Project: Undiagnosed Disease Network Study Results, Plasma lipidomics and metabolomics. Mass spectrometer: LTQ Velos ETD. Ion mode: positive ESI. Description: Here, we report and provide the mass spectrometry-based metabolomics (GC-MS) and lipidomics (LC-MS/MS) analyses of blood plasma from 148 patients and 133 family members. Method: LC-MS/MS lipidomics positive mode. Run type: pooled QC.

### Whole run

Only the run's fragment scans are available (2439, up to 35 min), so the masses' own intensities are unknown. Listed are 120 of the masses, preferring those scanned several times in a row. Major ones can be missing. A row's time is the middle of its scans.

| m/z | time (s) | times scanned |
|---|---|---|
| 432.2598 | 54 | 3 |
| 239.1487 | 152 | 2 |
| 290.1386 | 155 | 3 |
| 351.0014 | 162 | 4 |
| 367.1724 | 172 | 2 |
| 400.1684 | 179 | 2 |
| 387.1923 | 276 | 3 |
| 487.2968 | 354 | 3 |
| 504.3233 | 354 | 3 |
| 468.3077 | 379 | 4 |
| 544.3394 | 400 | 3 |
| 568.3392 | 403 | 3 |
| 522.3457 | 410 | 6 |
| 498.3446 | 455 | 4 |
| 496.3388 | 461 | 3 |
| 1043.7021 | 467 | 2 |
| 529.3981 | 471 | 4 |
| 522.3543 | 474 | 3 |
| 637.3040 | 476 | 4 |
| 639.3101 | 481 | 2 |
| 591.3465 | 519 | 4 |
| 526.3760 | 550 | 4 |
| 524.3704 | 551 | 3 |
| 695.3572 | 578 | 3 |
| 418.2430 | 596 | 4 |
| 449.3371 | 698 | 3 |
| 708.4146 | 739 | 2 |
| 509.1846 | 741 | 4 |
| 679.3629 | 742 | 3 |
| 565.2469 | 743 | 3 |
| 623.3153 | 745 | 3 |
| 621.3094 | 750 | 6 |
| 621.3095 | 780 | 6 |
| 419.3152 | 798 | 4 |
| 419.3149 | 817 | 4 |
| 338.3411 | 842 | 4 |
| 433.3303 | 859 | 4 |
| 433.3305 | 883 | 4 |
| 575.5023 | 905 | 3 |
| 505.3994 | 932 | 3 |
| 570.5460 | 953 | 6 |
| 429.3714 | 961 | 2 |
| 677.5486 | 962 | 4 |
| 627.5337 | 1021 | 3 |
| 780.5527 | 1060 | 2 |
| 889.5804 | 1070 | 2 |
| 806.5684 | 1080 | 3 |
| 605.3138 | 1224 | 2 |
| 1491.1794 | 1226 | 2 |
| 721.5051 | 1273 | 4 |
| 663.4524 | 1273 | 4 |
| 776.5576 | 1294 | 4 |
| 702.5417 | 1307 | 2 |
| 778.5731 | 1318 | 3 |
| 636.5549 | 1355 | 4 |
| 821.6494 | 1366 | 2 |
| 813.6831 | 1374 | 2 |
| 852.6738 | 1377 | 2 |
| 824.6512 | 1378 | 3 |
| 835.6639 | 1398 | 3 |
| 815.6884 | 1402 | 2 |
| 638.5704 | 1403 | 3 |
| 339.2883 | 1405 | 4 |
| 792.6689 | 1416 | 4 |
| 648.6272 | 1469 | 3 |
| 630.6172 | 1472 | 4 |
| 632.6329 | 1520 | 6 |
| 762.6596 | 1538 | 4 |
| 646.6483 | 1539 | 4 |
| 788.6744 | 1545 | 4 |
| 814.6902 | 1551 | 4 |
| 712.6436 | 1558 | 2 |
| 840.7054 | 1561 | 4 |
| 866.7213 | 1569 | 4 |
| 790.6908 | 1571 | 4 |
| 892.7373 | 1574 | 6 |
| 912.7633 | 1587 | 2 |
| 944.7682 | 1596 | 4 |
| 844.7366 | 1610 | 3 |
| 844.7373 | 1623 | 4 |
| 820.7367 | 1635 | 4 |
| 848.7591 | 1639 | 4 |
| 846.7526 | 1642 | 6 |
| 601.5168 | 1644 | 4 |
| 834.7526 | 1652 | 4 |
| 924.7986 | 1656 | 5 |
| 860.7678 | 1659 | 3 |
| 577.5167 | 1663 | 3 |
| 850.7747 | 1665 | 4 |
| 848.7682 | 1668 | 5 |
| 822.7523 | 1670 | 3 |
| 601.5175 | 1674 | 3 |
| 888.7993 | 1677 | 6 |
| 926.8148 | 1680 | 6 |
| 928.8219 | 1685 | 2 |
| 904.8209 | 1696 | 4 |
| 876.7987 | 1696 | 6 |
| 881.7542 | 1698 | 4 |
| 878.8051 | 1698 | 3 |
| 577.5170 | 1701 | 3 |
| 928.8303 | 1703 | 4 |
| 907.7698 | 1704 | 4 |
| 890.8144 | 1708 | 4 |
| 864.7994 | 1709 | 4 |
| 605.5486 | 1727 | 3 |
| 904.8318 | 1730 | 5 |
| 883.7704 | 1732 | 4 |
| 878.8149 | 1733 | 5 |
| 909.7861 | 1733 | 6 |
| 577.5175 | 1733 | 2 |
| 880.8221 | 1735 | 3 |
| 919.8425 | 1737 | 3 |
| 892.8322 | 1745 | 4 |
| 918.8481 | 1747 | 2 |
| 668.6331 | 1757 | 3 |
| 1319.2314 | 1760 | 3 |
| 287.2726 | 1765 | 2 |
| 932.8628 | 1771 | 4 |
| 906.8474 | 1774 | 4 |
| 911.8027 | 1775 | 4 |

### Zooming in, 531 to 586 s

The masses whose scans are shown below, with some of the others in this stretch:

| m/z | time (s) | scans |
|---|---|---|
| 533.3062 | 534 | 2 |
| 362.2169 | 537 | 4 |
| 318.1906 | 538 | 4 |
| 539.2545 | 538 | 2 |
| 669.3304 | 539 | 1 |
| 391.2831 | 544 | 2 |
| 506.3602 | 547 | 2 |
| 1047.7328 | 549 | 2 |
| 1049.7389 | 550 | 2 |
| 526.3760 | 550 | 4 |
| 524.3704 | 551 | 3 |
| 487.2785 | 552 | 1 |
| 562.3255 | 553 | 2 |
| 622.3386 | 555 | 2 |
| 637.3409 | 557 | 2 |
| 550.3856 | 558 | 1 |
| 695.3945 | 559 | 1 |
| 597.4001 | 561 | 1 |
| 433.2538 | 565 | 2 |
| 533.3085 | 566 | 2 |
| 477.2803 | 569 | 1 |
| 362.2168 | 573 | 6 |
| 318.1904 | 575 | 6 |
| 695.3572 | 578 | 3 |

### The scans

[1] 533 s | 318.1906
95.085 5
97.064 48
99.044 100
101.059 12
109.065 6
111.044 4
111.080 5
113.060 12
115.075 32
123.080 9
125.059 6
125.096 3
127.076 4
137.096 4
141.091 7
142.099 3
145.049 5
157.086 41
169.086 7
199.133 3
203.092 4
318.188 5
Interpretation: Composition C15H28NO6+; not identified further.
Assigned peaks: 95.085: C7H11+ | 97.064: C6H9O+ | 99.044: C5H7O2+ | 101.059: C5H9O2+ | 109.065: C7H9O+ | 111.044: C6H7O2+ | 111.080: C7H11O+ | 113.060: C6H9O2+ | 115.075: C6H11O2+ | 123.080: C8H11O+ (loss of C7H17NO5) | 125.059: C7H9O2+ (loss of C8H19NO4) | 127.076: C7H11O2+ (loss of C8H17NO4) | 137.096: C9H13O+ (loss of C6H15NO5) | 141.091: C8H13O2+ (loss of C7H15NO4) | 145.049: C6H9O4+ (loss of C9H19NO2) | 157.086: C8H13O3+ (loss of C7H15NO3) | 169.086: C9H13O3+ (loss of C6H15NO3) | 318.188: precursor

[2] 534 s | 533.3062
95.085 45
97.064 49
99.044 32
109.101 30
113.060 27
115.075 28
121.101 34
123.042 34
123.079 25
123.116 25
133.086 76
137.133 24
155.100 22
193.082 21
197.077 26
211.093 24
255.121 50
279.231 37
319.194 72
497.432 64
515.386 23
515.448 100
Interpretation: Ion formula probably C28H46NaO8+. This scan alone may not settle the call.
Assigned peaks: 95.085: C7H11+ | 97.064: C6H9O+ | 99.044: C5H7O2+ | 109.101: C8H13+ | 113.060: C6H9O2+ | 115.075: C6H11O2+ | 121.101: C9H13+ | 123.042: C5H8NaO2+ | 123.116: C9H15+ | 211.093: C9H16NaO4+ | 255.121: C11H20NaO5+ | 279.231: C18H31O2+

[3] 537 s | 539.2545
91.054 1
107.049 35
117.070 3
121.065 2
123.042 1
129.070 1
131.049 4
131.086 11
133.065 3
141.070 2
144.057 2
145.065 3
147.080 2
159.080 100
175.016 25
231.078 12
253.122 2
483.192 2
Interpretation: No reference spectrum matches. Tentative formulas, best first: C31H40O6P+ 0.46. Low-mass fragments fit 131.086 C10H11+, 107.049 C7H7O+.

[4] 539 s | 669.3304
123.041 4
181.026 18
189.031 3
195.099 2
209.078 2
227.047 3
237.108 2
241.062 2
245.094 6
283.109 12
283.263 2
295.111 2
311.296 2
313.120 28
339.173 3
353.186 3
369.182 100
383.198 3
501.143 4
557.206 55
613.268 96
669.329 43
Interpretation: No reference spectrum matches. Tentative formulas, best first: C41H46N2NaO5+ 0.14. Precursor loses C4H8 to 613.268.

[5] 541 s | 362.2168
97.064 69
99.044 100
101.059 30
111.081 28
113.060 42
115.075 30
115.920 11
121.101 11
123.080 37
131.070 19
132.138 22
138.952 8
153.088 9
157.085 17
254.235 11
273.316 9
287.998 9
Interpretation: Composition C17H32NO7+; not identified further.
Assigned peaks: 97.064: C6H9O+ | 99.044: C5H7O2+ | 101.059: C5H9O2+ | 111.081: C7H11O+ | 113.060: C6H9O2+ | 115.075: C6H11O2+ | 121.101: C9H13+ | 123.080: C8H11O+ | 131.070: C6H11O3+ | 157.085: C8H13O3+

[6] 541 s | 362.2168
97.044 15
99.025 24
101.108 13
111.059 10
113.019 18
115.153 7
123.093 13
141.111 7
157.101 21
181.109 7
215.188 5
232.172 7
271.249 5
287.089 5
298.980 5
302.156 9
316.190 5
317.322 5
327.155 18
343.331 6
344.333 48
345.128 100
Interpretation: Composition C17H32NO7+; not identified further. This scan alone may not settle the call.

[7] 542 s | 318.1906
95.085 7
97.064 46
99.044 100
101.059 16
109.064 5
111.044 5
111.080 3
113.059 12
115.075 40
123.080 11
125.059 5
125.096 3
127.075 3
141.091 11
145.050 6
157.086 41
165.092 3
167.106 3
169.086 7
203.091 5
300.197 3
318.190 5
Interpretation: Ion C15H28NO6+, likely [M+NH4]+ of C15H24O6; structure open.
Assigned peaks: 95.085: C7H11+ | 97.064: C6H9O+ | 99.044: C5H7O2+ | 101.059: C5H9O2+ | 109.064: C7H9O+ | 111.044: C6H7O2+ | 113.059: C6H9O2+ | 115.075: C6H11O2+ | 123.080: C8H11O+ (loss of C7H17NO5) | 125.059: C7H9O2+ (loss of C8H19NO4) | 141.091: C8H13O2+ (loss of C7H15NO4) | 145.050: C6H9O4+ (loss of C9H19NO2) | 157.086: C8H13O3+ (loss of C7H15NO3) | 169.086: C9H13O3+ (loss of C6H15NO3) | 203.091: C9H15O5+ (loss of C6H13NO) | 318.190: precursor

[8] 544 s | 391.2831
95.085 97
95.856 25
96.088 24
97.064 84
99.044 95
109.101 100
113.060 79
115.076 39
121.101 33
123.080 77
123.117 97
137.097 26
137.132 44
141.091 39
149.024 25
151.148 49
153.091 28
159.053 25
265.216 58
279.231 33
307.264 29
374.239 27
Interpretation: Composition C24H39O4+; not identified further.
Assigned peaks: 95.085: C7H11+ | 97.064: C6H9O+ | 99.044: C5H7O2+ | 109.101: C8H13+ | 113.060: C6H9O2+ | 115.076: C6H11O2+ | 121.101: C9H13+ | 123.080: C8H11O+ | 123.117: C9H15+ | 137.097: C9H13O+ | 137.132: C10H17+ | 141.091: C8H13O2+ | 149.024: C8H5O3+ | 151.148: C11H19+ | 153.091: C9H13O2+ | 265.216: C17H29O2+ (loss of C7H10O2) | 279.231: C18H31O2+ (loss of C6H8O2) | 307.264: C20H35O2+ (loss of C4H4O2)

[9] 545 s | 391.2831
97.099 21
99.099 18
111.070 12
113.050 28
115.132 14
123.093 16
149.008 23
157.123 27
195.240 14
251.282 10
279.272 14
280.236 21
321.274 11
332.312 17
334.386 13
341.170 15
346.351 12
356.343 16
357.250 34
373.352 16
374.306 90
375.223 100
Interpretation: Ion formula probably C24H39O4+.

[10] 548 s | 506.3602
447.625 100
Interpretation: Composition C26H53NO6P+; not identified further. This scan alone may not settle the call.

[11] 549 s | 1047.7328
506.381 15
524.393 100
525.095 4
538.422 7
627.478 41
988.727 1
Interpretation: Composition C52H109N2O14P2+; not identified further. This scan alone may not settle the call. Some main peaks are unassigned, so the spectrum may be mixed.

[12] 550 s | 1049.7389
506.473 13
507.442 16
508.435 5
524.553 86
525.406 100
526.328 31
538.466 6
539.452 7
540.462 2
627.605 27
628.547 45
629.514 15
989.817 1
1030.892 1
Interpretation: Composition C52H109N2O14P2+; not identified further. What was isolated is the M+2 isotope of that ion.

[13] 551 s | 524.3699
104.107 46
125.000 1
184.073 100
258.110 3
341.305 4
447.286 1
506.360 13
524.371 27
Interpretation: Level 3: LPC 18:0 | C26H54NO7P | [M+H]+.
Assigned peaks: 104.107: C5H14NO+ | 184.073: C5H15NO4P+ | 506.360: C26H53NO6P+ (loss of H2O) | 524.371: precursor

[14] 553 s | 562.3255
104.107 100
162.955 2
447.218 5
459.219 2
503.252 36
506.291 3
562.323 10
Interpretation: Appears at about the same time as scan 13, and the two masses fit one molecule, C26H54NO7P, as [M+H]+ there and [M+K]+ here. A weak lead: LPC 18:0, C26H54NO7P, [M+K]+.
Assigned peaks: 104.107: C5H14NO+ | 503.252: C23H45KO7P+ (loss of C3H9N) | 562.323: precursor

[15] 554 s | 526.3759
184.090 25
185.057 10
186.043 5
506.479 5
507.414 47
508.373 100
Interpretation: Ion formula probably C26H55NO7P+. What was isolated is the M+2 isotope of that ion.

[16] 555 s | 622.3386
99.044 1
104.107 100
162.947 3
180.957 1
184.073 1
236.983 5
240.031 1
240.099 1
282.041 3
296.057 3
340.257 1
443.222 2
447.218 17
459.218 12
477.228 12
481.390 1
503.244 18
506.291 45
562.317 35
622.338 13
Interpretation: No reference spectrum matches. Formula: undetermined. Precursor loses C2H4O2 to 562.317. Low-mass fragments fit 104.107 C5H14NO+. Often a marker: 104.107 (choline); isomers are possible.

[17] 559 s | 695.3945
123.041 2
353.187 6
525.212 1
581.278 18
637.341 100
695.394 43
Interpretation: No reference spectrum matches. Tentative formulas, best first: C32H59N2O14+ 0.14.

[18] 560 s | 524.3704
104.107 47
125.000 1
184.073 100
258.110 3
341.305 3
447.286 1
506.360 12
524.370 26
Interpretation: lysophosphatidylcholine; LPC 18:0; C26H54NO7P; [M+H]+.
Assigned peaks: 104.107: C5H14NO+ | 184.073: C5H15NO4P+ | 506.360: C26H53NO6P+ (loss of H2O) | 524.370: precursor

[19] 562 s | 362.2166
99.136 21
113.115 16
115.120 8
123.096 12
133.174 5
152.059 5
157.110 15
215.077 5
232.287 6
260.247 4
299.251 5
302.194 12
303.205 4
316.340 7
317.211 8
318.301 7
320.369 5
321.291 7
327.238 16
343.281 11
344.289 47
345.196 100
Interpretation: Composition C17H32NO7+; not identified further. This scan alone may not settle the call.

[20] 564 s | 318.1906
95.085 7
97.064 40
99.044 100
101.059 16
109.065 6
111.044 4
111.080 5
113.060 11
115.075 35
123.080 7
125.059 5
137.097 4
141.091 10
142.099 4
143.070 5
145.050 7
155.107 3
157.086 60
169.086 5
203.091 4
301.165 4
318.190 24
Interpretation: Composition C15H28NO6+; not identified further.
Assigned peaks: 95.085: C7H11+ | 97.064: C6H9O+ | 99.044: C5H7O2+ | 101.059: C5H9O2+ | 109.065: C7H9O+ | 111.044: C6H7O2+ | 111.080: C7H11O+ | 113.060: C6H9O2+ | 115.075: C6H11O2+ | 123.080: C8H11O+ (loss of C7H17NO5) | 125.059: C7H9O2+ (loss of C8H19NO4) | 141.091: C8H13O2+ (loss of C7H15NO4) | 143.070: C7H11O3+ (loss of C8H17NO3) | 145.050: C6H9O4+ (loss of C9H19NO2) | 157.086: C8H13O3+ (loss of C7H15NO3) | 169.086: C9H13O3+ (loss of C6H15NO3) | 318.190: precursor

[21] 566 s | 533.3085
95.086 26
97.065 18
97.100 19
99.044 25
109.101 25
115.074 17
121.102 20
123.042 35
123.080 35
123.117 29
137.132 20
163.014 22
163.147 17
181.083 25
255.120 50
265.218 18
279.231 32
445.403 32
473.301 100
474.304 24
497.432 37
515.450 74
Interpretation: Ion formula probably C30H45O8+. This scan alone may not settle the call.

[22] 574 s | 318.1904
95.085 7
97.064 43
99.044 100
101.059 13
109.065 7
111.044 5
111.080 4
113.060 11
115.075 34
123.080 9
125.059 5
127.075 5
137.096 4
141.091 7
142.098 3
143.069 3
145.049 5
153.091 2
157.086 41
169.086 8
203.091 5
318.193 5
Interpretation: Composition C15H28NO6+; not identified further.
Assigned peaks: 95.085: C7H11+ | 97.064: C6H9O+ | 99.044: C5H7O2+ | 101.059: C5H9O2+ | 109.065: C7H9O+ | 111.044: C6H7O2+ | 113.060: C6H9O2+ | 115.075: C6H11O2+ | 123.080: C8H11O+ (loss of C7H17NO5) | 125.059: C7H9O2+ (loss of C8H19NO4) | 127.075: C7H11O2+ (loss of C8H17NO4) | 137.096: C9H13O+ (loss of C6H15NO5) | 141.091: C8H13O2+ (loss of C7H15NO4) | 145.049: C6H9O4+ (loss of C9H19NO2) | 157.086: C8H13O3+ (loss of C7H15NO3) | 169.086: C9H13O3+ (loss of C6H15NO3) | 203.091: C9H15O5+ (loss of C6H13NO) | 318.193: precursor

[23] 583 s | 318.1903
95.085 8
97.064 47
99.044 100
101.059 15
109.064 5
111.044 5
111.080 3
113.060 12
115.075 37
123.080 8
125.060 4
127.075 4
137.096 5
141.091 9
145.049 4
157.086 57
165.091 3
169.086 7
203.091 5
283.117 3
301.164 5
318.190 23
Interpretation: Composition C15H28NO6+; not identified further.
Assigned peaks: 95.085: C7H11+ | 97.064: C6H9O+ | 99.044: C5H7O2+ | 101.059: C5H9O2+ | 109.064: C7H9O+ | 111.044: C6H7O2+ | 113.060: C6H9O2+ | 115.075: C6H11O2+ | 123.080: C8H11O+ (loss of C7H17NO5) | 125.060: C7H9O2+ (loss of C8H19NO4) | 137.096: C9H13O+ (loss of C6H15NO5) | 141.091: C8H13O2+ (loss of C7H15NO4) | 145.049: C6H9O4+ (loss of C9H19NO2) | 157.086: C8H13O3+ (loss of C7H15NO3) | 169.086: C9H13O3+ (loss of C6H15NO3) | 203.091: C9H15O5+ (loss of C6H13NO) | 301.164: C15H25O6+ (loss of NH3) | 318.190: precursor

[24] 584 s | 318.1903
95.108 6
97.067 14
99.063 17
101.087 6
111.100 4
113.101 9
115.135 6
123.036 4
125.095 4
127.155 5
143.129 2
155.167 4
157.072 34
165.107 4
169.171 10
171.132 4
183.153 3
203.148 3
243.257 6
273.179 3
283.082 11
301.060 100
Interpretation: Composition C15H28NO6+; not identified further. This scan alone may not settle the call. Some main peaks are unassigned, so the spectrum may be mixed.

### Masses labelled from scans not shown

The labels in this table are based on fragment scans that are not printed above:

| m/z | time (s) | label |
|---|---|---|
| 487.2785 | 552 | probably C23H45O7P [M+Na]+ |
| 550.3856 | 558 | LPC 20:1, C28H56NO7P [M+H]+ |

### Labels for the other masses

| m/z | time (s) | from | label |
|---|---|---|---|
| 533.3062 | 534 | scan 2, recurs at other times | tentatively C28H46NaO8+ (perhaps background, or a peak's tail) |
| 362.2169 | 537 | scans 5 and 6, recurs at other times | C17H32NO7+ (perhaps background, or a peak's tail) |
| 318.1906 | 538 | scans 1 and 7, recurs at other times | probably C15H24O6 [M+NH4]+ (perhaps background, or a peak's tail) |
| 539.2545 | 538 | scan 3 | unknown |
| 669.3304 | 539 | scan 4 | unknown |
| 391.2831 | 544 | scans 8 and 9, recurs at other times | C24H39O4+ (perhaps background, or a peak's tail) |
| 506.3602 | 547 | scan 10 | probably C26H53NO6P+ |
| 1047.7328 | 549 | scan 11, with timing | probably [2M+H]+ of the molecule that gives 524.3704 (LPC 18:0) |
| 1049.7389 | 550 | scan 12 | perhaps an isotope peak of C52H109N2O14P2+ |
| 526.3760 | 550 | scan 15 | perhaps an isotope peak of C26H55NO7P+ |
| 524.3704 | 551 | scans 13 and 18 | LPC 18:0, C26H54NO7P [M+H]+ |
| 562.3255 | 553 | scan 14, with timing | probably [M+K]+ of the molecule that gives 524.3704 (LPC 18:0) |
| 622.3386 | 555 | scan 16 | unknown |
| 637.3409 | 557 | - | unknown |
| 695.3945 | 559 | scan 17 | unknown |
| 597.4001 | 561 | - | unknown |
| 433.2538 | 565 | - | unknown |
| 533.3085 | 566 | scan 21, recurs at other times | tentatively C30H45O8+ (perhaps background, or a peak's tail) |
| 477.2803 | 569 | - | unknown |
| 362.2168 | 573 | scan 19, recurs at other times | probably C17H32NO7+ (perhaps background, or a peak's tail) |
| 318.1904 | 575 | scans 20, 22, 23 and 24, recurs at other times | C15H28NO6+ (perhaps background, or a peak's tail) |
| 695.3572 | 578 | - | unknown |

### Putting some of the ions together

- At 551 s, 3 masses probably come from one molecule, LPC 18:0 (C26H54NO7P): 524.3704 [M+H]+, 562.3255 [M+K]+ and 1047.7328 [2M+H]+.